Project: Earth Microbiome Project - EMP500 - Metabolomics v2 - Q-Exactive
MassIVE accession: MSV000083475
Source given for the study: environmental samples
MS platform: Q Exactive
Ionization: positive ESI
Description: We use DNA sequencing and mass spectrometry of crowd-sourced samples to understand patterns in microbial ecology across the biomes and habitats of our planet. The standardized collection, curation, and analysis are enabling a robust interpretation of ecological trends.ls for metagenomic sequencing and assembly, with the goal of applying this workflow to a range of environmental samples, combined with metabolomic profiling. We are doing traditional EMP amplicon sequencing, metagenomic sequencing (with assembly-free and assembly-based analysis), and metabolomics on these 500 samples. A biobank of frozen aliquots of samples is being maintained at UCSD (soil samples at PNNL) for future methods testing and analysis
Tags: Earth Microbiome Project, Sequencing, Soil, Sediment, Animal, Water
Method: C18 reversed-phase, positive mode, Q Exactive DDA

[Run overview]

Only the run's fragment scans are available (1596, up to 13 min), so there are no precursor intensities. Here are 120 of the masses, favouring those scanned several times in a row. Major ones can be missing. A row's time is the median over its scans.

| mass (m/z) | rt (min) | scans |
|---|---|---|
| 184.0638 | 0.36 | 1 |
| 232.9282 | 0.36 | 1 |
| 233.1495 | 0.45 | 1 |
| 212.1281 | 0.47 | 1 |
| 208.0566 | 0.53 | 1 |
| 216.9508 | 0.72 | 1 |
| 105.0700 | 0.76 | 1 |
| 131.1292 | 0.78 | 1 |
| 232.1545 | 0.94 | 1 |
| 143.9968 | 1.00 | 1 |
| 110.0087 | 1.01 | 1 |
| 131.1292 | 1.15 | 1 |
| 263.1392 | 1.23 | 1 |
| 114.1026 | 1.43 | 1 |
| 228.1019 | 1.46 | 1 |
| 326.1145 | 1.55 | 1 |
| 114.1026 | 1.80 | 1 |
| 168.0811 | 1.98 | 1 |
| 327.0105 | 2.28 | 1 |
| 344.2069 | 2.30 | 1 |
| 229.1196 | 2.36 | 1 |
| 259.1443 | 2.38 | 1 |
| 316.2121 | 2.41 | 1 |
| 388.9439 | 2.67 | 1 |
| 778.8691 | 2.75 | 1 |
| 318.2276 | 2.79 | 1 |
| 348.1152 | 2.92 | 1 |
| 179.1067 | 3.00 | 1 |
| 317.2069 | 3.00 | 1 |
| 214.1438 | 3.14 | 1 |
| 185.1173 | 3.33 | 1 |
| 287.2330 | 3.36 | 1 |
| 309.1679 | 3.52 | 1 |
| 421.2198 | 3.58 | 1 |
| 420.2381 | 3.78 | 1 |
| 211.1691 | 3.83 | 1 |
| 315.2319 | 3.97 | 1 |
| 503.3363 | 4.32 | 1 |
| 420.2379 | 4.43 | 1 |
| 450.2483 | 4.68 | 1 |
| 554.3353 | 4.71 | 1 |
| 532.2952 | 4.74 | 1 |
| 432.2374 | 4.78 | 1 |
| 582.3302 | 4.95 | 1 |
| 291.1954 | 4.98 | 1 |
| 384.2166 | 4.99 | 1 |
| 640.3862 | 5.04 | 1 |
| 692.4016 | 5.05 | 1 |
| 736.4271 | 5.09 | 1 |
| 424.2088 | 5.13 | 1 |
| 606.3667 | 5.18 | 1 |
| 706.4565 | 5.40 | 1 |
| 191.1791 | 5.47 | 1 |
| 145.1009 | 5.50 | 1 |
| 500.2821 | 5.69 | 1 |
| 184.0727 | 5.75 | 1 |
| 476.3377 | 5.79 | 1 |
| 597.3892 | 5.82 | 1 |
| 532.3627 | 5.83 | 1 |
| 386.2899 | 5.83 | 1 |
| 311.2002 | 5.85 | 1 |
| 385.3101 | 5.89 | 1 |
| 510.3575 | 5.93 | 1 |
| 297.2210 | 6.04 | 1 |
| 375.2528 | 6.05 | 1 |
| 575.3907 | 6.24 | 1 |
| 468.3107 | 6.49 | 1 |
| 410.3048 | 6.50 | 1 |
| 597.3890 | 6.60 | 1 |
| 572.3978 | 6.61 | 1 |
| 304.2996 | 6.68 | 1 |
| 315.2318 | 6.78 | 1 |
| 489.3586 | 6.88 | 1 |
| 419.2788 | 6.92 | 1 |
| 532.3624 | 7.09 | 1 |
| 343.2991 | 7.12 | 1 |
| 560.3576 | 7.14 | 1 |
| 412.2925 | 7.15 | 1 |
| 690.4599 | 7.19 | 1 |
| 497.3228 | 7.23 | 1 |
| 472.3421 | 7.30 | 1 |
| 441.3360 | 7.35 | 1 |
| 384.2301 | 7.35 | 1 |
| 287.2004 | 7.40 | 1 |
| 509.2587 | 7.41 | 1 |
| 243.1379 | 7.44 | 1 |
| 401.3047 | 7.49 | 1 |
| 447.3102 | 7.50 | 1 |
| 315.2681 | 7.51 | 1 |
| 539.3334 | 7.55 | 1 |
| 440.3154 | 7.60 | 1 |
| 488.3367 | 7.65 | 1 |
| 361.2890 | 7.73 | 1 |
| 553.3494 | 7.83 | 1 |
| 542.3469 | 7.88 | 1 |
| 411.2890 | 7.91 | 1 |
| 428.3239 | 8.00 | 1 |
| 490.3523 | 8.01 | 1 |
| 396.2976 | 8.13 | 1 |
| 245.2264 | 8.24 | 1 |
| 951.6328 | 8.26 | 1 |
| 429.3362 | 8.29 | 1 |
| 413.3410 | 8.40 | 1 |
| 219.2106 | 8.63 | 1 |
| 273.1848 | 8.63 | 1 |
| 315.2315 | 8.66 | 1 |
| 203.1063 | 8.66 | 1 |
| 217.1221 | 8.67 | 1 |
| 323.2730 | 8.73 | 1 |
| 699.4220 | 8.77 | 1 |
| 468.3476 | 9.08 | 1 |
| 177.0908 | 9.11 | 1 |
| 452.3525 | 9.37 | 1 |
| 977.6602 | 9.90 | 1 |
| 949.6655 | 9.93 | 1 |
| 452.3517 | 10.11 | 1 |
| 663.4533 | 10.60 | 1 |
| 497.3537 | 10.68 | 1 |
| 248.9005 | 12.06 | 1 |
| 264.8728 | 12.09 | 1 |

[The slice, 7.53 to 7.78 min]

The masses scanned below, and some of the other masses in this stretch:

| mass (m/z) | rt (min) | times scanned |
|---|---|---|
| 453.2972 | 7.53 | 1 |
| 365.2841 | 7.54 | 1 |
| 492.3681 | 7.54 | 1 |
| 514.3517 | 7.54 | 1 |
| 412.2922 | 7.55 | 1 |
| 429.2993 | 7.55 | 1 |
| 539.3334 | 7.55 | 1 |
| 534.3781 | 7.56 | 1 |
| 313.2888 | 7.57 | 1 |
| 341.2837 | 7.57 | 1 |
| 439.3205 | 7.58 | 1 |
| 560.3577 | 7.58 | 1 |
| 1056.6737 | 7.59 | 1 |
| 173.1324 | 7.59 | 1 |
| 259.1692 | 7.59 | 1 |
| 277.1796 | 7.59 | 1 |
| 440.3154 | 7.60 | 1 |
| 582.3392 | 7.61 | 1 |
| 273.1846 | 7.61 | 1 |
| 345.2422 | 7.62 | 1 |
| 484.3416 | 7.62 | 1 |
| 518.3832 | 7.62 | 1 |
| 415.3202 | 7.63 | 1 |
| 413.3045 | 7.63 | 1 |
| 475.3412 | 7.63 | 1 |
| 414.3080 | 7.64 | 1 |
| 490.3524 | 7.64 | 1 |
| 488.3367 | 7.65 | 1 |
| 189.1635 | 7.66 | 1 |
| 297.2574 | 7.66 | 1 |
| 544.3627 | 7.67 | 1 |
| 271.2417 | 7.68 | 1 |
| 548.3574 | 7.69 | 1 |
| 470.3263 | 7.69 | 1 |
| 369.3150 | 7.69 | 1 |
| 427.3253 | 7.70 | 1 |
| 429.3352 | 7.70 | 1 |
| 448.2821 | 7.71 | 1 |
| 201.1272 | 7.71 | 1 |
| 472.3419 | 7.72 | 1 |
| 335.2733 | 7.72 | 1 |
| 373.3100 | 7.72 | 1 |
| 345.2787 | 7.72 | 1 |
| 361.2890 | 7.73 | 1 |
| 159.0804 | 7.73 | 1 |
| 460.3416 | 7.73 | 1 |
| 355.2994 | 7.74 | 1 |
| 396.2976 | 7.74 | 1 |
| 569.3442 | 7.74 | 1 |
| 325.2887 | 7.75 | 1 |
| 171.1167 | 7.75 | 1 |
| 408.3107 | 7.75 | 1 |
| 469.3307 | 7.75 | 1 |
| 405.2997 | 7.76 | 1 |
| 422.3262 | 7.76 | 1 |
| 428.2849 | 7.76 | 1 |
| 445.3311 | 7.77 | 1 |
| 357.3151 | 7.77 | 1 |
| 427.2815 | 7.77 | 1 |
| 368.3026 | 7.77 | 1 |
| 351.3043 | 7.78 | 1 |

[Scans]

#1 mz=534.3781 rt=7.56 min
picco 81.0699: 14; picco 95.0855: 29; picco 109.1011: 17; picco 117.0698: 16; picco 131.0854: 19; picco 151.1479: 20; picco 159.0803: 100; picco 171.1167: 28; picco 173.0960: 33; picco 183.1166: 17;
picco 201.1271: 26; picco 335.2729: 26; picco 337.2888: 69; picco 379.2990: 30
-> C31H52NO6+; most likely C31H48O6 as [M+NH4]+. No structure assigned. Estimated probability 0.99.
Annotated peaks:
m/z 81.0699 C6H9+
m/z 95.0855 C7H11+
m/z 109.1011 C8H13+
m/z 117.0698 C9H9+
m/z 131.0854 C10H11+
m/z 151.1479 C11H19+
m/z 159.0803 C11H11O+
m/z 171.1167 C13H15+
m/z 173.0960 C12H13O+
m/z 183.1166 C14H15+
m/z 201.1271 C14H17O+
m/z 337.2888 C25H37+

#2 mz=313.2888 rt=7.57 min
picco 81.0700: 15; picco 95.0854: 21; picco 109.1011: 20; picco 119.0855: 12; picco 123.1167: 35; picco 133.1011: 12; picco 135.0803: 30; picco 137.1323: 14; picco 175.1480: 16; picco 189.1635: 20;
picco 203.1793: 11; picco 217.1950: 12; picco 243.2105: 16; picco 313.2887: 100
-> Ion formula probably C23H37+. Estimated probability 0.68.
Annotated peaks:
m/z 81.0700 C6H9+
m/z 95.0854 C7H11+
m/z 109.1011 C8H13+
m/z 119.0855 C9H11+
m/z 137.1323 C10H17+
m/z 175.1480 C13H19+
m/z 189.1635 C14H21+
m/z 203.1793 C15H23+
m/z 217.1950 C16H25+ (loss of C7H12)
m/z 243.2105 C18H27+ (loss of C5H10)
m/z 313.2887 precursor

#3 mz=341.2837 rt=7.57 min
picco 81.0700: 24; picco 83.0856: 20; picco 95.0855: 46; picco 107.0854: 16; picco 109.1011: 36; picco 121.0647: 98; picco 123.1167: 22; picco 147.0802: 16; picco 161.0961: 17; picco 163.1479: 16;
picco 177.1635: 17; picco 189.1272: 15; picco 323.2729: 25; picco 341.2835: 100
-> Composition C24H37O+; not identified further. Estimated probability 1.00.
Annotated peaks:
m/z 81.0700 C6H9+
m/z 83.0856 C6H11+
m/z 95.0855 C7H11+
m/z 107.0854 C8H11+
m/z 109.1011 C8H13+
m/z 121.0647 C8H9O+
m/z 147.0802 C10H11O+
m/z 161.0961 C11H13O+
m/z 163.1479 C12H19+
m/z 177.1635 C13H21+
m/z 189.1272 C13H17O+
m/z 323.2729 C24H35+ (loss of H2O)
m/z 341.2835 precursor

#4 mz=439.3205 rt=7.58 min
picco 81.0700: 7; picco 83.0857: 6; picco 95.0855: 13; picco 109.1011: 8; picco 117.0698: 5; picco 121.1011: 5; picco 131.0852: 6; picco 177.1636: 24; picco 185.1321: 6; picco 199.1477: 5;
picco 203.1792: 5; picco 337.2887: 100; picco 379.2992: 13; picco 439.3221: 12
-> Composition C29H43O3+; not identified further. Estimated probability 1.00.
Annotated peaks:
m/z 81.0700 C6H9+
m/z 83.0857 C6H11+
m/z 95.0855 C7H11+
m/z 109.1011 C8H13+
m/z 117.0698 C9H9+
m/z 131.0852 C10H11+
m/z 177.1636 C13H21+
m/z 185.1321 C14H17+
m/z 199.1477 C15H19+
m/z 203.1792 C15H23+
m/z 337.2887 C25H37+
m/z 379.2992 C27H39O+ (loss of C2H4O2)
m/z 439.3221 precursor

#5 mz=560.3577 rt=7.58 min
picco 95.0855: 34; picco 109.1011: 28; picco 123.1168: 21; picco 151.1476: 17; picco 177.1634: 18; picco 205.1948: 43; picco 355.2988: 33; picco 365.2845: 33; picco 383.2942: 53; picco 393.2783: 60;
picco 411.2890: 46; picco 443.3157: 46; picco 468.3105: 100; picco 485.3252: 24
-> C32H50NO7+; most likely C32H49NO7 as [M+H]+. No structure assigned. Estimated probability 0.96.
Annotated peaks:
m/z 95.0855 C7H11+
m/z 109.1011 C8H13+
m/z 151.1476 C11H19+
m/z 177.1634 C13H21+
m/z 205.1948 C15H25+
m/z 355.2988 C25H39O+
m/z 365.2845 C26H37O+
m/z 383.2942 C26H39O2+
m/z 393.2783 C27H37O2+
m/z 411.2890 C27H39O3+
m/z 443.3157 C28H43O4+
m/z 468.3105 C29H42NO4+ (loss of C3H8O3)
m/z 485.3252 C30H45O5+ (loss of C2H5NO2)

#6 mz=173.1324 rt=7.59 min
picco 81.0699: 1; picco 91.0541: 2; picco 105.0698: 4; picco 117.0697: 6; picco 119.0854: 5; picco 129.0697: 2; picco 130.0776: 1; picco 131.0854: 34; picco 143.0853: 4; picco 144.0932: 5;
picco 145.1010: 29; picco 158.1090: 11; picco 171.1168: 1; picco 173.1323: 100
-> Composition C13H17+; not identified further. Estimated probability 1.00.
Annotated peaks:
m/z 91.0541 C7H7+ (loss of C6H10)
m/z 105.0698 C8H9+ (loss of C5H8)
m/z 117.0697 C9H9+ (loss of C4H8)
m/z 119.0854 C9H11+ (loss of C4H6)
m/z 129.0697 C10H9+ (loss of C3H8)
m/z 131.0854 C10H11+ (loss of C3H6)
m/z 143.0853 C11H11+ (loss of C2H6)
m/z 144.0932 C11H12+•
m/z 145.1010 C11H13+ (loss of C2H4)
m/z 158.1090 C12H14+•
m/z 173.1323 precursor

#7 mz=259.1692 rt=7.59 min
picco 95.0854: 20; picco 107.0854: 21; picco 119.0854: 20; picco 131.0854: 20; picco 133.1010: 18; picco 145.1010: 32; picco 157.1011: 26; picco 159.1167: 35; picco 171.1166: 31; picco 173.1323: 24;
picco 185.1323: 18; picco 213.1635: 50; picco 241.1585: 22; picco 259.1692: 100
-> Composition C17H23O2+; not identified further. Estimated probability 1.00.
Annotated peaks:
m/z 95.0854 C7H11+
m/z 107.0854 C8H11+
m/z 119.0854 C9H11+
m/z 131.0854 C10H11+
m/z 145.1010 C11H13+
m/z 157.1011 C12H13+
m/z 159.1167 C12H15+
m/z 171.1166 C13H15+ (loss of C4H8O2)
m/z 173.1323 C13H17+ (loss of C4H6O2)
m/z 185.1323 C14H17+ (loss of C3H6O2)
m/z 213.1635 C16H21+ (loss of CH2O2)
m/z 241.1585 C17H21O+ (loss of H2O)
m/z 259.1692 precursor

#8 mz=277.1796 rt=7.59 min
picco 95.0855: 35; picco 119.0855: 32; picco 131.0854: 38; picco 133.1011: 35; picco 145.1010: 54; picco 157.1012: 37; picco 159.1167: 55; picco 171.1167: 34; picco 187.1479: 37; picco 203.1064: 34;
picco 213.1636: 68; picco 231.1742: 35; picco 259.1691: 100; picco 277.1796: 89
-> Composition C17H25O3+; not identified further. Estimated probability 1.00.
Annotated peaks:
m/z 95.0855 C7H11+
m/z 119.0855 C9H11+
m/z 131.0854 C10H11+
m/z 145.1010 C11H13+
m/z 157.1012 C12H13+
m/z 159.1167 C12H15+
m/z 171.1167 C13H15+
m/z 187.1479 C14H19+ (loss of C3H6O3)
m/z 203.1064 C13H15O2+ (loss of C4H10O)
m/z 213.1636 C16H21+ (loss of CH2O2 + H2O)
m/z 231.1742 C16H23O+ (loss of CH2O2)
m/z 259.1691 C17H23O2+ (loss of H2O)
m/z 277.1796 precursor

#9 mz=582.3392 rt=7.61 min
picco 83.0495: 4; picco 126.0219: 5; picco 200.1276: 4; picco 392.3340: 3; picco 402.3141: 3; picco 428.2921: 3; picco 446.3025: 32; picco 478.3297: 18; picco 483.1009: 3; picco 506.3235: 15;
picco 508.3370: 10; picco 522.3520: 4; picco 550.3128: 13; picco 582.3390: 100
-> Comes out with scan 5, and together they fit one molecule, C32H49NO7, as [M+H]+ there and [M+Na]+ here. That would make the ion C32H49NNaO7+.
Annotated peaks:
m/z 83.0495 C5H7O+
m/z 200.1276 C10H18NO3+
m/z 428.2921 C28H39NNaO+
m/z 446.3025 C28H41NNaO2+
m/z 506.3235 C30H45NNaO4+ (loss of C2H4O3)
m/z 550.3128 C31H45NNaO6+ (loss of CH4O)
m/z 582.3390 precursor

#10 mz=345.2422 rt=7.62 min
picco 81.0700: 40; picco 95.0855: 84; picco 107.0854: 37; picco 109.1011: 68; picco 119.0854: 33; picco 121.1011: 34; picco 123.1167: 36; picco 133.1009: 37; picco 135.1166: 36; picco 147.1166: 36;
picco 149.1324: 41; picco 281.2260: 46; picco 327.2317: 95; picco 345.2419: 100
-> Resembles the [M+H-H2O]+ spectrum of Deoxycholic acid (CC(CCC(=O)O)C1CCC2C3CCC4CC(O)CCC4(C)C3CC(O)C12C, m/z 375.2894); the precursor differs by -C2H6. (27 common, 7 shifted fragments) That gives C22H33O3+. Treat the relationship as a lead only.
Annotated peaks:
m/z 81.0700 C6H9+
m/z 95.0855 C7H11+
m/z 107.0854 C8H11+
m/z 109.1011 C8H13+
m/z 119.0854 C9H11+
m/z 147.1166 C11H15+
m/z 149.1324 C11H17+
m/z 281.2260 C21H29+ (loss of CH2O2 + H2O)
m/z 327.2317 C22H31O2+ (loss of H2O)
m/z 345.2419 precursor

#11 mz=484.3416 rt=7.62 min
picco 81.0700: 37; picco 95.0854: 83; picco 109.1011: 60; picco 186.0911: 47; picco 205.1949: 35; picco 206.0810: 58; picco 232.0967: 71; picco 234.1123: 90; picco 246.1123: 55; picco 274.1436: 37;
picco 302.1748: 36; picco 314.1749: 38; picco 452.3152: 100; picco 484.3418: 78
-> Composition C30H46NO4+; not identified further. Estimated probability 0.99.
Annotated peaks:
m/z 81.0700 C6H9+
m/z 95.0854 C7H11+
m/z 109.1011 C8H13+
m/z 186.0911 C12H12NO+
m/z 205.1949 C15H25+
m/z 206.0810 C11H12NO3+
m/z 232.0967 C13H14NO3+
m/z 234.1123 C13H16NO3+
m/z 246.1123 C14H16NO3+
m/z 274.1436 C16H20NO3+
m/z 302.1748 C18H24NO3+
m/z 314.1749 C19H24NO3+
m/z 452.3152 C29H42NO3+ (loss of CH4O)
m/z 484.3418 precursor

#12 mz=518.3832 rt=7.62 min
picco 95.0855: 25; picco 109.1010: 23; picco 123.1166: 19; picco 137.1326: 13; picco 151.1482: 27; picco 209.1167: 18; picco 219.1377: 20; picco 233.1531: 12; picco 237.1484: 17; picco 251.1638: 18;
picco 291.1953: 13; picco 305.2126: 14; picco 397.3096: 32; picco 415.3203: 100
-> Composition C31H52NO5+; not identified further. Estimated probability 1.00.
Annotated peaks:
m/z 95.0855 C7H11+
m/z 109.1010 C8H13+
m/z 137.1326 C10H17+
m/z 151.1482 C11H19+
m/z 209.1167 C12H17O3+
m/z 219.1377 C14H19O2+
m/z 233.1531 C15H21O2+
m/z 237.1484 C14H21O3+
m/z 251.1638 C15H23O3+
m/z 291.1953 C18H27O3+
m/z 397.3096 C27H41O2+
m/z 415.3203 C27H43O3+

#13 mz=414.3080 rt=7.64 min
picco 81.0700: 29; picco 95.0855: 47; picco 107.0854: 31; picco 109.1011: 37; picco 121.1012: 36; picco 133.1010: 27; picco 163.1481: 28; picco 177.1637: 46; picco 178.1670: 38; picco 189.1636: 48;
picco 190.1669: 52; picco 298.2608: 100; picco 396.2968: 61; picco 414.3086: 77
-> C27H41O3+; most likely C27H40O3 as [M+H]+. No structure assigned. What was isolated is the M+1 isotope of that ion. Estimated probability 0.73.

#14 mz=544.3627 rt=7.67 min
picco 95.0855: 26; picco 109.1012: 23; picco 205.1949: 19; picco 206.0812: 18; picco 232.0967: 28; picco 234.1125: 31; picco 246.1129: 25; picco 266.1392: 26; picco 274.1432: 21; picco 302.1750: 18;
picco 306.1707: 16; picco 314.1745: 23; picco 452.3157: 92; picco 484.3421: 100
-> C32H50NO6+; most likely C32H49NO6 as [M+H]+. No structure assigned. Estimated probability 0.99.
Annotated peaks:
m/z 95.0855 C7H11+
m/z 109.1012 C8H13+
m/z 205.1949 C15H25+
m/z 206.0812 C11H12NO3+
m/z 232.0967 C13H14NO3+
m/z 234.1125 C13H16NO3+
m/z 246.1129 C14H16NO3+
m/z 266.1392 C14H20NO4+
m/z 274.1432 C16H20NO3+
m/z 302.1750 C18H24NO3+
m/z 306.1707 C17H24NO4+
m/z 314.1745 C19H24NO3+
m/z 452.3157 C29H42NO3+ (loss of C3H8O3)
m/z 484.3421 C30H46NO4+ (loss of C2H4O2)

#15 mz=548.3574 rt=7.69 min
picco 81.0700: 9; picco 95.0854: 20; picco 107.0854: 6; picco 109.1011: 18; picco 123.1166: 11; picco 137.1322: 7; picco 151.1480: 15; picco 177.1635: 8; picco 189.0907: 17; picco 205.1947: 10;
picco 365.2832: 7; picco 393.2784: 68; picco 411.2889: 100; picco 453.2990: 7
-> C31H50NO7+; most likely C31H46O7 as [M+NH4]+. No structure assigned. Estimated probability 0.99.
Annotated peaks:
m/z 81.0700 C6H9+
m/z 95.0854 C7H11+
m/z 107.0854 C8H11+
m/z 109.1011 C8H13+
m/z 137.1322 C10H17+
m/z 151.1480 C11H19+
m/z 177.1635 C13H21+
m/z 189.0907 C12H13O2+
m/z 205.1947 C15H25+
m/z 365.2832 C26H37O+
m/z 411.2889 C27H39O3+
m/z 453.2990 C29H41O4+

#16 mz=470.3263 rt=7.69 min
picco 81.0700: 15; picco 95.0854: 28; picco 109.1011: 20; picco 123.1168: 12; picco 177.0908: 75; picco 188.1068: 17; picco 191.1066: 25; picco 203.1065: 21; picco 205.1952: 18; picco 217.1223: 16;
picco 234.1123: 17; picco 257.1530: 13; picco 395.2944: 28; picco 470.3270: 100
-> Composition C29H44NO4+; not identified further. Estimated probability 1.00.
Annotated peaks:
m/z 81.0700 C6H9+
m/z 95.0854 C7H11+
m/z 109.1011 C8H13+
m/z 177.0908 C11H13O2+
m/z 188.1068 C12H14NO+
m/z 191.1066 C12H15O2+
m/z 203.1065 C13H15O2+
m/z 205.1952 C15H25+
m/z 217.1223 C14H17O2+
m/z 234.1123 C13H16NO3+
m/z 257.1530 C17H21O2+
m/z 395.2944 C27H39O2+ (loss of C2H5NO2)
m/z 470.3270 precursor

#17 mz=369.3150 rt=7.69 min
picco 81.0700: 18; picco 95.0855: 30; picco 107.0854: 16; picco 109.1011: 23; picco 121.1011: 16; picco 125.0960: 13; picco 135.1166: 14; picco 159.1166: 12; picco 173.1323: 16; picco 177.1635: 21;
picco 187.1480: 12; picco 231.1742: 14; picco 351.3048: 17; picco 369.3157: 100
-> Composition C26H41O+; not identified further. Estimated probability 0.99.
Annotated peaks:
m/z 81.0700 C6H9+
m/z 95.0855 C7H11+
m/z 107.0854 C8H11+
m/z 109.1011 C8H13+
m/z 125.0960 C8H13O+
m/z 159.1166 C12H15+
m/z 173.1323 C13H17+
m/z 177.1635 C13H21+
m/z 187.1480 C14H19+
m/z 231.1742 C16H23O+
m/z 351.3048 C26H39+ (loss of H2O)
m/z 369.3157 precursor

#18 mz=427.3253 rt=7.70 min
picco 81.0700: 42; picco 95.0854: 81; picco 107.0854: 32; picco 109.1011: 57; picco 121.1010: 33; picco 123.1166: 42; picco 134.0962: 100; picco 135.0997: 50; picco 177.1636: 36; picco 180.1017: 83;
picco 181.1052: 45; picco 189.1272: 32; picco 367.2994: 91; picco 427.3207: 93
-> Small ions: 134.0962 C9H12N+, 109.1011 C8H13+, 107.0854 C8H11+, 95.0854 C7H11+, 81.0700 C6H9+.

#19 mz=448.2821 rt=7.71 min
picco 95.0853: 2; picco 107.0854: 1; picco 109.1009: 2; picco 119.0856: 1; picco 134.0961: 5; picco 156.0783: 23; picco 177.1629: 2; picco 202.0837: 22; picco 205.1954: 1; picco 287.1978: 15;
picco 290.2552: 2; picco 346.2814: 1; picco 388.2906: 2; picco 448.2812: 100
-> C27H39NNaO3+; most likely C27H39NO3 as [M+Na]+. No structure assigned. Estimated probability 0.71.
Annotated peaks:
m/z 95.0853 C7H11+
m/z 107.0854 C8H11+
m/z 109.1009 C8H13+
m/z 119.0856 C9H11+
m/z 134.0961 C9H12N+
m/z 156.0783 C9H11NNa+
m/z 177.1629 C13H21+
m/z 202.0837 C10H13NNaO2+
m/z 205.1954 C15H25+
m/z 287.1978 C17H28NaO2+
m/z 448.2812 precursor
Chance of each structure for C27H39NO3 [M+Na]+:
Spongidepsin, C#CCCCC1CC(C)CCC(C)CC(C)C(=O)N(C)C(Cc2ccccc2)C(=O)O1, p=0.26
something else, p=0.74

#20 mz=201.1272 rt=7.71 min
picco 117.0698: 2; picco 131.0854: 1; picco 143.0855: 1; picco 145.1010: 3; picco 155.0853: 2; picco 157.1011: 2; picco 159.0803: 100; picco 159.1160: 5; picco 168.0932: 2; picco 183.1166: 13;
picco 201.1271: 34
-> Composition C14H17O+; not identified further. Estimated probability 0.99.
Annotated peaks:
m/z 159.0803 C11H11O+ (loss of C3H6)
m/z 159.1160 C12H15+ (loss of C2H2O)
m/z 183.1166 C14H15+ (loss of H2O)
m/z 201.1271 precursor

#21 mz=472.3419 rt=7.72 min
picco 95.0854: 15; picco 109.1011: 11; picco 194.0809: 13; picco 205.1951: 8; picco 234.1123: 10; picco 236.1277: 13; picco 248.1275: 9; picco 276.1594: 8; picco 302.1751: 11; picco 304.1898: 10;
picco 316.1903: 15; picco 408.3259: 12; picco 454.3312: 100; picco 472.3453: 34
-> Composition C29H46NO4+; not identified further. Estimated probability 1.00.
Annotated peaks:
m/z 95.0854 C7H11+
m/z 109.1011 C8H13+
m/z 194.0809 C10H12NO3+
m/z 205.1951 C15H25+
m/z 234.1123 C13H16NO3+
m/z 236.1277 C13H18NO3+
m/z 248.1275 C14H18NO3+
m/z 276.1594 C16H22NO3+
m/z 302.1751 C18H24NO3+
m/z 304.1898 C18H26NO3+
m/z 316.1903 C19H26NO3+
m/z 408.3259 C28H42NO+ (loss of CH2O2 + H2O)
m/z 454.3312 C29H44NO3+ (loss of H2O)
m/z 472.3453 precursor

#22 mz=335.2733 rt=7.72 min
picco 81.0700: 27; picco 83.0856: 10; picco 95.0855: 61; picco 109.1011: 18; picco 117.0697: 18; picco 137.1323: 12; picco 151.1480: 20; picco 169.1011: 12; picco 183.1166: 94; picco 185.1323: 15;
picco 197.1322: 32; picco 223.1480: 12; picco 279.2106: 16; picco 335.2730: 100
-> Ion formula probably C25H35+. Estimated probability 0.56.
Annotated peaks:
m/z 81.0700 C6H9+
m/z 83.0856 C6H11+
m/z 95.0855 C7H11+
m/z 109.1011 C8H13+
m/z 117.0697 C9H9+
m/z 137.1323 C10H17+
m/z 151.1480 C11H19+
m/z 169.1011 C13H13+
m/z 183.1166 C14H15+
m/z 185.1323 C14H17+
m/z 197.1322 C15H17+
m/z 223.1480 C17H19+
m/z 279.2106 C21H27+ (loss of C4H8)
m/z 335.2730 precursor

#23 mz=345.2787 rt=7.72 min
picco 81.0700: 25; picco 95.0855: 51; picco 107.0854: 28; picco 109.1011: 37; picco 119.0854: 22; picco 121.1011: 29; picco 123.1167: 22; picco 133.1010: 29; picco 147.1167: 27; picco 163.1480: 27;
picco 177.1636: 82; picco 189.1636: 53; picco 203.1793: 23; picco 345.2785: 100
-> Composition C23H37O2+; not identified further. Estimated probability 0.99.
Annotated peaks:
m/z 81.0700 C6H9+
m/z 95.0855 C7H11+
m/z 107.0854 C8H11+
m/z 109.1011 C8H13+
m/z 119.0854 C9H11+
m/z 147.1167 C11H15+
m/z 163.1480 C12H19+
m/z 177.1636 C13H21+
m/z 189.1636 C14H21+
m/z 203.1793 C15H23+
m/z 345.2785 precursor

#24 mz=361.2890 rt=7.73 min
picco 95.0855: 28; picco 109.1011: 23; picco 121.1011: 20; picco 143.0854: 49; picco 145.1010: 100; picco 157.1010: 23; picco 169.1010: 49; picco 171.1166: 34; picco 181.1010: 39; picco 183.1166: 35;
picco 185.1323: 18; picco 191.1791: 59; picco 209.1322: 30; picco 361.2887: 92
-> Ion formula probably C27H37+. Another ion of the same compound would help confirm this. Estimated probability 0.60.
Annotated peaks:
m/z 95.0855 C7H11+
m/z 109.1011 C8H13+
m/z 143.0854 C11H11+
m/z 145.1010 C11H13+
m/z 157.1010 C12H13+
m/z 169.1010 C13H13+
m/z 171.1166 C13H15+
m/z 181.1010 C14H13+
m/z 183.1166 C14H15+
m/z 185.1323 C14H17+
m/z 191.1791 C14H23+
m/z 209.1322 C16H17+
m/z 361.2887 precursor

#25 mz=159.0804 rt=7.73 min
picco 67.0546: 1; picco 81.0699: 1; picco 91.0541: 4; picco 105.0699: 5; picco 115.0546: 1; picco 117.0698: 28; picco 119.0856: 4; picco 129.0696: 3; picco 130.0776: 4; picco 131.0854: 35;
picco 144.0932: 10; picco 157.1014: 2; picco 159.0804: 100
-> Composition C11H11O+; not identified further. Estimated probability 0.99.
Annotated peaks:
m/z 91.0541 C7H7+ (loss of C4H4O)
m/z 105.0699 C8H9+ (loss of C3H2O)
m/z 117.0698 C9H9+ (loss of C2H2O)
m/z 129.0696 C10H9+ (loss of CH2O)
m/z 130.0776 C10H10+•
m/z 131.0854 C10H11+ (loss of CO)
m/z 159.0804 precursor

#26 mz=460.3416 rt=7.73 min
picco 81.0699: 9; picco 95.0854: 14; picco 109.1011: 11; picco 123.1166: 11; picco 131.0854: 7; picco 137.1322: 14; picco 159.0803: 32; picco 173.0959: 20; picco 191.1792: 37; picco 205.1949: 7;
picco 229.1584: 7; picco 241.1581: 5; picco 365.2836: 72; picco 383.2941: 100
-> Composition C28H46NO4+; not identified further. Estimated probability 1.00.
Annotated peaks:
m/z 81.0699 C6H9+
m/z 95.0854 C7H11+
m/z 109.1011 C8H13+
m/z 131.0854 C10H11+
m/z 137.1322 C10H17+
m/z 159.0803 C11H11O+
m/z 173.0959 C12H13O+
m/z 191.1792 C14H23+
m/z 205.1949 C15H25+
m/z 229.1584 C16H21O+
m/z 241.1581 C17H21O+
m/z 365.2836 C26H37O+
m/z 383.2941 C26H39O2+ (loss of C2H7NO2)

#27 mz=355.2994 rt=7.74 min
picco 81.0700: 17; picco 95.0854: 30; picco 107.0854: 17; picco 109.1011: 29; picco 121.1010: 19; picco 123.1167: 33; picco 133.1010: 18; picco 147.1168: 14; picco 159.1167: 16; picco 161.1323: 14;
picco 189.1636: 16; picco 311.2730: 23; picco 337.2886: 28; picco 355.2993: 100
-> Composition C25H39O+; not identified further. Estimated probability 1.00.
Annotated peaks:
m/z 81.0700 C6H9+
m/z 95.0854 C7H11+
m/z 107.0854 C8H11+
m/z 109.1011 C8H13+
m/z 147.1168 C11H15+
m/z 159.1167 C12H15+
m/z 161.1323 C12H17+
m/z 189.1636 C14H21+
m/z 311.2730 C23H35+ (loss of C2H4O)
m/z 337.2886 C25H37+ (loss of H2O)
m/z 355.2993 precursor

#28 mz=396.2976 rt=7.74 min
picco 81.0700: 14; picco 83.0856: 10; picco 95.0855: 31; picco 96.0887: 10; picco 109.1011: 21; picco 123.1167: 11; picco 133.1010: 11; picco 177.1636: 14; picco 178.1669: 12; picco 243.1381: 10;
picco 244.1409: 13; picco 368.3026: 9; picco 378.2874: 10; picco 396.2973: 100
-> Losses from the precursor: H2O to 378.2874, CO to 368.3026. Small ions: 109.1011 C8H13+, 95.0855 C7H11+, 83.0856 C6H11+, 81.0700 C6H9+.

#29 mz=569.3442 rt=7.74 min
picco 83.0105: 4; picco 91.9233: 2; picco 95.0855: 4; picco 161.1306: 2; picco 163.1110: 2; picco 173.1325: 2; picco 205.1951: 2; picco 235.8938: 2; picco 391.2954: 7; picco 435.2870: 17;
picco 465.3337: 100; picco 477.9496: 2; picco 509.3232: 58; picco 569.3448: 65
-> C32H50NaO7+; most likely C32H50O7 as [M+Na]+. No structure assigned. Estimated probability 0.99.
Annotated peaks:
m/z 83.0105 C2H4NaO2+
m/z 435.2870 C27H40NaO3+
m/z 465.3337 C29H46NaO3+
m/z 509.3232 C30H46NaO5+ (loss of C2H4O2)
m/z 569.3448 precursor

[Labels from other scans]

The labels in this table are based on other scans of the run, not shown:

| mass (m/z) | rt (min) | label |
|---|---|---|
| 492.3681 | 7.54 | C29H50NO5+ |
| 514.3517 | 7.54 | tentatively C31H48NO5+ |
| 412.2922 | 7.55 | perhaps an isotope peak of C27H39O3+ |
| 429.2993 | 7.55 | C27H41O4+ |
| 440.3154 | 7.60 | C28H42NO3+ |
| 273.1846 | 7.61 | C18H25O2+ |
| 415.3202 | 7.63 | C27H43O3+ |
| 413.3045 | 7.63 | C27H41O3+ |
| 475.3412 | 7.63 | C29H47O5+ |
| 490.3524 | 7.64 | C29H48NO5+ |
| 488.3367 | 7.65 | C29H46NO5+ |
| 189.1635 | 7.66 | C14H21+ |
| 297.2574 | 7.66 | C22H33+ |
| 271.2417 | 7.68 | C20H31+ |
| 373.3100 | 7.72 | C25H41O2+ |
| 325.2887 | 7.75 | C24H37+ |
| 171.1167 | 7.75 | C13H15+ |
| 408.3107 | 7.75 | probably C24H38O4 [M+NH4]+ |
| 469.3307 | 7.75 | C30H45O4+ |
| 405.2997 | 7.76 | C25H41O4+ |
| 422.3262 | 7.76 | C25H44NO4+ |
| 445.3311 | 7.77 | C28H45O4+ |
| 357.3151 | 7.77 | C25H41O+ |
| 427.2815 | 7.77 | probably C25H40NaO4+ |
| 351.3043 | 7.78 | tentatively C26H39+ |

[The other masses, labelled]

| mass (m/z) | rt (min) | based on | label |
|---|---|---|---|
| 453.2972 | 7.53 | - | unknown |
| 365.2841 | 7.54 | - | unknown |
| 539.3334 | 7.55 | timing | probably [M+Na]+ of the molecule that gives 534.3781 (C31H48O6) |
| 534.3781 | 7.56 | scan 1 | probably C31H48O6 [M+NH4]+ |
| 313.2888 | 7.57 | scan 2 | tentatively C23H37+ |
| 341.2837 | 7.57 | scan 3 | C24H37O+ |
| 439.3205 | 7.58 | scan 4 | C29H43O3+ |
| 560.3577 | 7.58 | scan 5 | probably C32H49NO7 [M+H]+ |
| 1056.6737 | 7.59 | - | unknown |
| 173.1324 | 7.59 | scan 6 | C13H17+ |
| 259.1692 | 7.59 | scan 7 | C17H23O2+ |
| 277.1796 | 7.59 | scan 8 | C17H25O3+ |
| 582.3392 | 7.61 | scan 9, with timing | probably [M+Na]+ of the molecule that gives 560.3577 (C32H49NO7) |
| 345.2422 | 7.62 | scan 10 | C22H33O3+ |
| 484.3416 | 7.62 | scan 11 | C30H46NO4+ |
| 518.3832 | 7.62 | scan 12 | C31H52NO5+ |
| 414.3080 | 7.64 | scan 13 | perhaps an isotope peak of C27H41O3+ |
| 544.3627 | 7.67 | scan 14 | probably C32H49NO6 [M+H]+ |
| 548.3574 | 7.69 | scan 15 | probably C31H46O7 [M+NH4]+ |
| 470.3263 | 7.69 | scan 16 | C29H44NO4+ |
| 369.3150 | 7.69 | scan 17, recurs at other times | C26H41O+ (perhaps background, or a peak's tail) |
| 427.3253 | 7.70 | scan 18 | unknown |
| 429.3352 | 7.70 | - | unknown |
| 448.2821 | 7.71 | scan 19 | probably C27H39NO3 [M+Na]+ |
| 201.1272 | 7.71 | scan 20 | C14H17O+ |
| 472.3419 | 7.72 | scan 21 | C29H46NO4+ |
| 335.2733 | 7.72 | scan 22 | tentatively C25H35+ |
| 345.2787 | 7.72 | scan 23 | C23H37O2+ |
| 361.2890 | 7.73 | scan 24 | tentatively C27H37+ |
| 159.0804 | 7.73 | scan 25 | C11H11O+ |
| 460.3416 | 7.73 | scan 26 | C28H46NO4+ |
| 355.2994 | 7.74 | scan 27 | C25H39O+ |
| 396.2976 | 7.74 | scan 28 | unknown |
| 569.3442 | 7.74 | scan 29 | probably C32H50O7 [M+Na]+ |
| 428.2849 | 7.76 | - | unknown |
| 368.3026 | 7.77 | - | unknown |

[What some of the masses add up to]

- At 7.56 min, 2 masses probably come from one molecule, C31H48O6: 534.3781 [M+NH4]+ and 539.3334 [M+Na]+.
- At 7.58 min, 2 masses probably come from one molecule, C32H49NO7: 560.3577 [M+H]+ and 582.3392 [M+Na]+.